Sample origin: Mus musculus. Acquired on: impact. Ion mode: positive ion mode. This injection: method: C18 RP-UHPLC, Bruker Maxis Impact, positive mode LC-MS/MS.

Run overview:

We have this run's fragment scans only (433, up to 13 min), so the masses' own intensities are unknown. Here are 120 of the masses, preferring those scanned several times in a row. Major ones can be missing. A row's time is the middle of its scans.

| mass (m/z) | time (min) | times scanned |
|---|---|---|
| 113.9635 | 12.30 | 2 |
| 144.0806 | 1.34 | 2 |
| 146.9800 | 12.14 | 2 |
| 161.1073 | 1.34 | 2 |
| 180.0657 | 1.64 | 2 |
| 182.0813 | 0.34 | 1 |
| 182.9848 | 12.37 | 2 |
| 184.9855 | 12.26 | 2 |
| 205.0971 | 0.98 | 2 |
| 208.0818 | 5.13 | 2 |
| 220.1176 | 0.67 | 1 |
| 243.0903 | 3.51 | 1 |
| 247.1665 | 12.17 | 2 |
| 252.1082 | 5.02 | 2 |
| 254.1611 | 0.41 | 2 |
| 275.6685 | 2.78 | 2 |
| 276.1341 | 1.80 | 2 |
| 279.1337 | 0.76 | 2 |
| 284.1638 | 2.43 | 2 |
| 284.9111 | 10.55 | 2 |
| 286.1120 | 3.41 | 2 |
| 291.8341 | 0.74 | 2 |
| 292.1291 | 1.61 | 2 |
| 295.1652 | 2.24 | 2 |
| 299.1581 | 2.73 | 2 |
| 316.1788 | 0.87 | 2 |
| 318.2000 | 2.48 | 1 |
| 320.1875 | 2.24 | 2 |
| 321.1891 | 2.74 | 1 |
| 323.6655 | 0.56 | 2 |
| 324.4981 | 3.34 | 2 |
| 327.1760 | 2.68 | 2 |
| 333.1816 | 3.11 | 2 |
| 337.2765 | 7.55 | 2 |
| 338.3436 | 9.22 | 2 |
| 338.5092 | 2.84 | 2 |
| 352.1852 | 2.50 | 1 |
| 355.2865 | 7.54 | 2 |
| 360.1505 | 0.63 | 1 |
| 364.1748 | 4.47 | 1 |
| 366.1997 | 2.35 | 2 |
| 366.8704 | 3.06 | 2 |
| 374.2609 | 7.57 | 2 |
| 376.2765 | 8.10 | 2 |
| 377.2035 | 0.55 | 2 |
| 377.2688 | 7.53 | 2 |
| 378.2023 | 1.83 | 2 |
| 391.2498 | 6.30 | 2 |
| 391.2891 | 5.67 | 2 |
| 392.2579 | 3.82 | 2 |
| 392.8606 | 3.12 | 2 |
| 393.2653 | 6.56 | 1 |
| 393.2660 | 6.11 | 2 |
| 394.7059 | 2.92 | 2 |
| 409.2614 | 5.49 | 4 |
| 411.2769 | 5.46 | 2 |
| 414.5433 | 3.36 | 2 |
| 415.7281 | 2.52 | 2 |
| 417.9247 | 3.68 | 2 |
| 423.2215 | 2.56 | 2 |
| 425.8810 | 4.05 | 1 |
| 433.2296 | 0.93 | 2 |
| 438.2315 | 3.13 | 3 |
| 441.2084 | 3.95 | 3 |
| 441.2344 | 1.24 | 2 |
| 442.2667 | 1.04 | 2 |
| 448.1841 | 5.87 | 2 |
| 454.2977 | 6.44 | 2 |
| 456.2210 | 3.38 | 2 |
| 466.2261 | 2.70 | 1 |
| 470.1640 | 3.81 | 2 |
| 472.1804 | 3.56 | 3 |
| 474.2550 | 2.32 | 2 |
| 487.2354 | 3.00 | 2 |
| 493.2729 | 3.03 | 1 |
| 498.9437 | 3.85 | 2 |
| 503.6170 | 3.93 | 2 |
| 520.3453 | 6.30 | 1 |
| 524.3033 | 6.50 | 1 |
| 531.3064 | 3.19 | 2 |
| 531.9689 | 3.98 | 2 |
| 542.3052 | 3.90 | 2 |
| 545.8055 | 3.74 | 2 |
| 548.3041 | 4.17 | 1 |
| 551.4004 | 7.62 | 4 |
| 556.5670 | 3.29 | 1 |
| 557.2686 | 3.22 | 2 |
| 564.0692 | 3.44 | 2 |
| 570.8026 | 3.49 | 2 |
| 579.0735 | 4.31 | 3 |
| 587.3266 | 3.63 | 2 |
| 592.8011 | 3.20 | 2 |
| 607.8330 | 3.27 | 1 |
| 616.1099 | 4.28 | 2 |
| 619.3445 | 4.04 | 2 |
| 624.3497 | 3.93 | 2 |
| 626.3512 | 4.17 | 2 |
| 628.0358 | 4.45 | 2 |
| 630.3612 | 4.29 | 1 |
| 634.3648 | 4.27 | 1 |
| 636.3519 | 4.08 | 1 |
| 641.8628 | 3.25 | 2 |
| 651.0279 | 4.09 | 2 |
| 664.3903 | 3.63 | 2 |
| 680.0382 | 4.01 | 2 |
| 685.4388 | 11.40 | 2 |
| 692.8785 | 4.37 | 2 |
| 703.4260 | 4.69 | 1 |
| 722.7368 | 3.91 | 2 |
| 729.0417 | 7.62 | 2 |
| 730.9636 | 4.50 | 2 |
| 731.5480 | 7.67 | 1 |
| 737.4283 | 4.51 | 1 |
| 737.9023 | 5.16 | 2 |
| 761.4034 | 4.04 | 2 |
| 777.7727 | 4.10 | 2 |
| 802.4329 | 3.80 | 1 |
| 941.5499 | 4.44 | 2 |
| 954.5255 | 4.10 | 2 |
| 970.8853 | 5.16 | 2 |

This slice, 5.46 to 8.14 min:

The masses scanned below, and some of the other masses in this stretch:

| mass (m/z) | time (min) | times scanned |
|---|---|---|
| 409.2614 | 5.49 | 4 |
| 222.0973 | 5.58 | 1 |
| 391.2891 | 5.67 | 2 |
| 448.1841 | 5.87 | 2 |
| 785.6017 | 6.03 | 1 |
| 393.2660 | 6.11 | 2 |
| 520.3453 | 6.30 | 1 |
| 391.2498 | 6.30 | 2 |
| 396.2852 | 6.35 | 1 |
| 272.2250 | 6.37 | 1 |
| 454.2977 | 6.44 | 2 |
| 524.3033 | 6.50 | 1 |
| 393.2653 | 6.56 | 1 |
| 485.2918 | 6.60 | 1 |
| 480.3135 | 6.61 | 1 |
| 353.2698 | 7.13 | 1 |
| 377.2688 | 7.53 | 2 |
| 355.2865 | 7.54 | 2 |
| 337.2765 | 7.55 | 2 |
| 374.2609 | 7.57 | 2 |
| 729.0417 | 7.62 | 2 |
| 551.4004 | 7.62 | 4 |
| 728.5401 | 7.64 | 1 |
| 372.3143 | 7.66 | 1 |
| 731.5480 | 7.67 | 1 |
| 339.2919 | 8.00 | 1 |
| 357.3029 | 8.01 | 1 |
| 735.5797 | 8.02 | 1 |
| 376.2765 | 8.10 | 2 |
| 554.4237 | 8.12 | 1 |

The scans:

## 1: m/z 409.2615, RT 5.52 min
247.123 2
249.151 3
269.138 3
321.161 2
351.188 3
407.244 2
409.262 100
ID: Tentative composition C23H37O6+. This scan alone may not settle the call.

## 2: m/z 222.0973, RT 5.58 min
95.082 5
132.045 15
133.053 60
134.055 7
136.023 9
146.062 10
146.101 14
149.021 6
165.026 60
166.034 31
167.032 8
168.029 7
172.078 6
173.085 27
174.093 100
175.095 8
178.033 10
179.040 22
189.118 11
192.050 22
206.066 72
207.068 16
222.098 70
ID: Tentative formulas, best first: C12H16NOS+, score 0.22. Precursor loses CH4S to 174.093, C4H8 to 166.034.

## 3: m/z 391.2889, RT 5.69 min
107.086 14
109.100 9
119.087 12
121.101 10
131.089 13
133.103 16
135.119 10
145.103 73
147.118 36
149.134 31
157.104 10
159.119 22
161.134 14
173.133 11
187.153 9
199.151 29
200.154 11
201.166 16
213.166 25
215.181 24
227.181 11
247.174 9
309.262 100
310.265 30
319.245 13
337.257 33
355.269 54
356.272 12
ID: C24H39O4+; most likely C24H38O4 as [M+H]+. No structure assigned. Confidence 0.90. Likely class: Steroids and steroid derivatives.
Peaks:
  319.245 = C24H31+
  309.262 = C23H33+
  227.181 = C17H23+
  215.181 = C16H23+
  213.166 = C16H21+
  201.166 = C15H21+
  173.133 = C13H17+
  161.134 = C12H17+
  149.134 = C11H17+
  147.118 = C11H15+
  145.103 = C11H13+
  135.119 = C10H15+
  133.103 = C10H13+
  121.101 = C9H13+
  119.087 = C9H11+
  109.100 = C8H13+
  107.086 = C8H11+

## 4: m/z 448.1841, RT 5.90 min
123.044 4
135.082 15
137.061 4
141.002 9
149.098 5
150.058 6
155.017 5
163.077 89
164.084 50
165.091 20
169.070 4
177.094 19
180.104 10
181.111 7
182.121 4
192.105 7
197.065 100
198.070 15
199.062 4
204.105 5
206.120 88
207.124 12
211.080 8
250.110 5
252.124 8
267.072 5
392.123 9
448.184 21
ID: C23H30NO6S+; most likely C23H29NO6S as [M+H]+. No structure assigned. Confidence 0.78.
Peaks:
  448.184 = precursor
  211.080 = C11H15O2S+
  204.105 = C9H18NO2S+
  197.065 = C10H13O2S+
  192.105 = C8H18NO2S+
  177.094 = C8H17O2S+
  165.091 = C10H13O2+
  155.017 = C7H7O2S+
  150.058 = C5H12NO2S+
  141.002 = C6H5O2S+
  137.061 = C8H9O2+
  123.044 = C7H7O2+

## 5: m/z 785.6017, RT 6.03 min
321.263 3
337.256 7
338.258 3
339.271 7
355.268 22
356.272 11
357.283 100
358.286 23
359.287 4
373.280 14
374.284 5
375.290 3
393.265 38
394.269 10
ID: Composition C48H81O8+; not identified further. This scan alone may not settle the call. Confidence 0.91.
Peaks:
  393.265 = C23H37O5+
  357.283 = C24H37O2+
  339.271 = C24H35O+

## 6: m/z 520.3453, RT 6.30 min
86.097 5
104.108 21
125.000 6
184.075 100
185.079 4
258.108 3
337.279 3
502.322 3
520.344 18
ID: C26H51NO7P+; most likely C26H50NO7P as [M+H]+. No structure assigned. Confidence 0.98. Likely class: Glycerophospholipids.
Peaks:
  520.344 = precursor
  125.000 = C2H6O4P+
  104.108 = C5H14NO+
  86.097 = C5H12N+

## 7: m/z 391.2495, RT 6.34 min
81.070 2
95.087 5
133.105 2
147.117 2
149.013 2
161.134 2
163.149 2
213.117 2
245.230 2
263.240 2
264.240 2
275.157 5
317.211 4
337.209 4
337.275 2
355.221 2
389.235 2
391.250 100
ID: Tentatively the lipid MG 18:3;O (C21H36O5, [M+Na]+). This ion alone may not settle the call. Confidence 0.51.
Peaks:
  391.250 = precursor
  263.240 = C18H31O+
  163.149 = C12H19+
  161.134 = C12H17+
  147.117 = C11H15+
  95.087 = C7H11+
  81.070 = C6H9+

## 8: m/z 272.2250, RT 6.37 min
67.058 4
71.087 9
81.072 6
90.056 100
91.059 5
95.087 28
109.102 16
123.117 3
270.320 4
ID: Tentatively 2-(dodecanoylamino)propanoic acid, CCCCCCCCCCCC(=O)NC(C)C(=O)O or a related isomer (C15H29NO3, [M+H]+). This scan alone may not settle the call. Confidence 0.62.
Peaks:
  109.102 = C8H13+
  95.087 = C7H11+
  90.056 = C3H8NO2+
  71.087 = C5H11+
Ranked candidates for C15H29NO3 [M+H]+:
  2-(dodecanoylamino)propanoic acid, CCCCCCCCCCCC(=O)NC(C)C(=O)O (0.29)
  N-Dodecanoyl-N-methylglycine, CCCCCCCCCCCC(=O)N(C)CC(=O)O (0.12)
  not listed (0.59)

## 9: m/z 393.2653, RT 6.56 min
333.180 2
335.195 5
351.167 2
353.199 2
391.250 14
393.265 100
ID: Tentative composition C21H38NaO5+. This scan alone may not settle the call.

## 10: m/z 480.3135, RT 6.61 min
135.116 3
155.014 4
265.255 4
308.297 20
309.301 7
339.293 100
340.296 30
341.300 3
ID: Tentatively the lipid LPE 18:1 (C23H46NO7P, [M+H]+). Confidence 0.62.
Peaks:
  339.293 = C21H39O3+
  308.297 = C20H38NO+

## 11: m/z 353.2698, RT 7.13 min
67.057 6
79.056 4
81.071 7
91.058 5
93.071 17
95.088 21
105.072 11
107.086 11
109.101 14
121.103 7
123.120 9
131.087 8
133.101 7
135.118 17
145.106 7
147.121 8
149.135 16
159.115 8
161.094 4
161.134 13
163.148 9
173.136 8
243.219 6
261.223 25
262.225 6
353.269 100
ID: Tentatively the lipid MG 18:3 (C21H36O4, [M+H]+). Confidence 0.56.
Peaks:
  353.269 = precursor
  261.223 = C18H29O+ (loss of C3H8O3)
  163.148 = C12H19+
  161.134 = C12H17+
  135.118 = C10H15+
  133.101 = C10H13+
  131.087 = C10H11+
  121.103 = C9H13+
  109.101 = C8H13+
  107.086 = C8H11+
  93.071 = C7H9+
  81.071 = C6H9+
  79.056 = C6H7+

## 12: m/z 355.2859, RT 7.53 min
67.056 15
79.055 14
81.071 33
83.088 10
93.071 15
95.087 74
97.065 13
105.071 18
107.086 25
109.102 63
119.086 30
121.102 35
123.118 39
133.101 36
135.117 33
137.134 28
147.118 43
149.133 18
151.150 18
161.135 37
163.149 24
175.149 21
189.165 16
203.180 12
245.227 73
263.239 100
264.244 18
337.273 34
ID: C21H39O4+; most likely C21H38O4 as [M+H]+. No structure assigned. Confidence 0.95.
Peaks:
  337.273 = C21H37O3+ (loss of H2O)
  263.239 = C18H31O+ (loss of C3H8O3)
  245.227 = C18H29+
  189.165 = C14H21+
  175.149 = C13H19+
  163.149 = C12H19+
  161.135 = C12H17+
  151.150 = C11H19+
  149.133 = C11H17+
  147.118 = C11H15+
  137.134 = C10H17+
  135.117 = C10H15+
  133.101 = C10H13+
  123.118 = C9H15+
  121.102 = C9H13+
  119.086 = C9H11+
  109.102 = C8H13+
  107.086 = C8H11+
  105.071 = C8H9+
  97.065 = C6H9O+
  95.087 = C7H11+
  93.071 = C7H9+
  81.071 = C6H9+
  79.055 = C6H7+
  67.056 = C5H7+

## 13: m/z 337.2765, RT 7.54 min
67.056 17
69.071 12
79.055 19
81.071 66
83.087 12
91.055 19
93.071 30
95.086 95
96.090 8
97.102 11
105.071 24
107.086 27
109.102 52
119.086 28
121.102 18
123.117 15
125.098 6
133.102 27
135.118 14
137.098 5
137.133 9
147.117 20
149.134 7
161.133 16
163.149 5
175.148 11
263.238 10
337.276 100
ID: Elutes with scan 12, and the two masses fit one molecule, C21H38O4, as [M+H]+ there and [M+H-H2O]+ here. Tentatively the lipid MG 18:2 (C21H38O4, [M+H-H2O]+). Confidence 0.58.
Peaks:
  337.276 = precursor
  263.238 = C18H31O+ (loss of C3H6O2)
  175.148 = C13H19+
  163.149 = C12H19+
  161.133 = C12H17+
  149.134 = C11H17+
  147.117 = C11H15+
  137.133 = C10H17+
  137.098 = C9H13O+
  135.118 = C10H15+
  133.102 = C10H13+
  125.098 = C8H13O+
  123.117 = C9H15+
  121.102 = C9H13+
  119.086 = C9H11+
  109.102 = C8H13+
  107.086 = C8H11+
  105.071 = C8H9+
  97.102 = C7H13+
  95.086 = C7H11+
  93.071 = C7H9+
  91.055 = C7H7+
  83.087 = C6H11+
  81.071 = C6H9+
  79.055 = C6H7+
  69.071 = C5H9+
  67.056 = C5H7+

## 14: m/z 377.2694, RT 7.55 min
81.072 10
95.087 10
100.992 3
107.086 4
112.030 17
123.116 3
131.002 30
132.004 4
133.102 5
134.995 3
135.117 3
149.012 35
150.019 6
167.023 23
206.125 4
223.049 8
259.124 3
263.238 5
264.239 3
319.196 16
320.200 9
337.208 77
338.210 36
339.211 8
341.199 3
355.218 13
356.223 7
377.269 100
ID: Appears at about the same time as scan 12, and the two masses fit one molecule, C21H38O4, as [M+H]+ there and [M+Na]+ here. The ion is then C21H38NaO4+.

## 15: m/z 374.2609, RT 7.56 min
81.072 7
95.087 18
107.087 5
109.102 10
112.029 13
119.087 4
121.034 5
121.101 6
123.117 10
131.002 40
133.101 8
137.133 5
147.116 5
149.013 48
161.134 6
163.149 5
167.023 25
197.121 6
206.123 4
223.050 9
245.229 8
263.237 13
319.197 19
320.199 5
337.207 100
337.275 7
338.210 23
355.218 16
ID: Low-mass fragments fit 163.149 C12H19+, 109.102 C8H13+, 107.087 C8H11+, 95.087 C7H11+.

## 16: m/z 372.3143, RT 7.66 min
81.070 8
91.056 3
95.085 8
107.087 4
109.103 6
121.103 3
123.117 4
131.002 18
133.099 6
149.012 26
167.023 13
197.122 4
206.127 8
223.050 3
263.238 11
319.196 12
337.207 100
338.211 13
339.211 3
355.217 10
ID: Composition C21H42NO4+; not identified further. This scan alone may not settle the call. Much of the strong signal is not assigned to this ion.

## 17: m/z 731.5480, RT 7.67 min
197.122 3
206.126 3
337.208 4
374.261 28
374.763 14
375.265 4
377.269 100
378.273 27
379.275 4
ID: Composition C42H76NaO8+; not identified further. This scan alone may not settle the call. Confidence 0.94.

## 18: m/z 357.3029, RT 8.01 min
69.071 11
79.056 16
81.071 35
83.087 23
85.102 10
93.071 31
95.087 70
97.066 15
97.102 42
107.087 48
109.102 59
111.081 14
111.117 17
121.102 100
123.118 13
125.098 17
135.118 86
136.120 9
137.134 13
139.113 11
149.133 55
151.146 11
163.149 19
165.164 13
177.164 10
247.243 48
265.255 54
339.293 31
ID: C21H40O4, seen as [M+H]+: MG 18:1. Double-bond position and branching are not determined. Belongs to monoacylglycerol.
Peaks:
  339.293 = C21H39O3+ (loss of H2O)
  265.255 = C18H33O+ (loss of C3H8O3)
  247.243 = C18H31+
  165.164 = C12H21+
  163.149 = C12H19+
  149.133 = C11H17+
  139.113 = C9H15O+
  137.134 = C10H17+
  135.118 = C10H15+
  125.098 = C8H13O+
  123.118 = C9H15+
  121.102 = C9H13+
  111.117 = C8H15+
  111.081 = C7H11O+
  109.102 = C8H13+
  107.087 = C8H11+
  97.102 = C7H13+
  97.066 = C6H9O+
  95.087 = C7H11+
  93.071 = C7H9+
  85.102 = C6H13+
  83.087 = C6H11+
  81.071 = C6H9+

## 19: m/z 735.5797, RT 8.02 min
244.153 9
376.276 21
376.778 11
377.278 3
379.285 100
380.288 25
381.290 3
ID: Appears at about the same time as scan 18, and together they fit one molecule, C21H40O4, as [M+H]+ there and [2M+Na]+ here. That would make the ion C42H80NaO8+.

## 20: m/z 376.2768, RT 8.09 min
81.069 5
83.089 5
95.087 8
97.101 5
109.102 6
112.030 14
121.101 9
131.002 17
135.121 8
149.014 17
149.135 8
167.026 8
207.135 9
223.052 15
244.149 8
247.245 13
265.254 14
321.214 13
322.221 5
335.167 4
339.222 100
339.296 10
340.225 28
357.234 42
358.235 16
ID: Low-mass fragments fit 109.102 C8H13+, 95.087 C7H11+.

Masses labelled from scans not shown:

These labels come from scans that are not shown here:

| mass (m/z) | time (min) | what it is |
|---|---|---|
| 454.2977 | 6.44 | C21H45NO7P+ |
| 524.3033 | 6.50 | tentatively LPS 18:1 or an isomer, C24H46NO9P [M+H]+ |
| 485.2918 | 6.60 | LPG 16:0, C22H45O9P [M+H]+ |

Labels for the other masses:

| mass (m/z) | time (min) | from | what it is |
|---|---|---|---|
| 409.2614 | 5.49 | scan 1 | tentatively C23H37O6+ |
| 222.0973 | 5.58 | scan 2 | no label |
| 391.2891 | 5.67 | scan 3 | probably C24H38O4 [M+H]+ |
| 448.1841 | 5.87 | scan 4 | probably C23H29NO6S [M+H]+ |
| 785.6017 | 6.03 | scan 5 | probably C48H81O8+ |
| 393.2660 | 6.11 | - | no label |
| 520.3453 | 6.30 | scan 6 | probably C26H50NO7P [M+H]+ |
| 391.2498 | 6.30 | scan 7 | tentatively MG 18:3;O, C21H36O5 [M+Na]+ |
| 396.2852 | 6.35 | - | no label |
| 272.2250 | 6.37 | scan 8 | tentatively 2-(dodecanoylamino)propanoic acid or an isomer, C15H29NO3 [M+H]+ |
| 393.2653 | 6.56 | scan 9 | tentatively C21H38NaO5+ |
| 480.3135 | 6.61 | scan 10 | tentatively LPE 18:1, C23H46NO7P [M+H]+ |
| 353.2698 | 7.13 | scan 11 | tentatively MG 18:3, C21H36O4 [M+H]+ |
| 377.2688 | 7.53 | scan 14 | probably C21H38NaO4+ (the spectrum may be mixed) |
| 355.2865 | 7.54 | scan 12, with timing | probably [M+H]+ of the molecule that gives 337.2765 (tentatively MG 18:2) |
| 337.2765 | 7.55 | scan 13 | tentatively MG 18:2, C21H38O4 [M+H-H2O]+ |
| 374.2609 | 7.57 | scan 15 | no label |
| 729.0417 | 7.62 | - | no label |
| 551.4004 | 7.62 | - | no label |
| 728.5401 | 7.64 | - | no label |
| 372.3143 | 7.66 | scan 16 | probably C21H42NO4+ (the spectrum may be mixed) |
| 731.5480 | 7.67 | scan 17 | probably C42H76NaO8+ |
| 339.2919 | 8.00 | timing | probably [M+H-H2O]+ of the molecule that gives 357.3029 (putatively MG 18:1) |
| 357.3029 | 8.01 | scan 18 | putatively MG 18:1, C21H40O4 [M+H]+ |
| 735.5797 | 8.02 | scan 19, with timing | probably [2M+Na]+ of the molecule that gives 357.3029 (putatively MG 18:1) |
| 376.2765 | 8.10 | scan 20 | no label |
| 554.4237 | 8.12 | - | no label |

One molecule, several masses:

- At 7.55 min, 2 masses probably come from one molecule, tentatively MG 18:2 (C21H38O4): 337.2765 [M+H-H2O]+ and 355.2865 [M+H]+.
- At 8.01 min, 3 masses probably come from one molecule, putatively MG 18:1 (C21H40O4): 357.3029 [M+H]+, 339.2919 [M+H-H2O]+ and 735.5797 [2M+Na]+.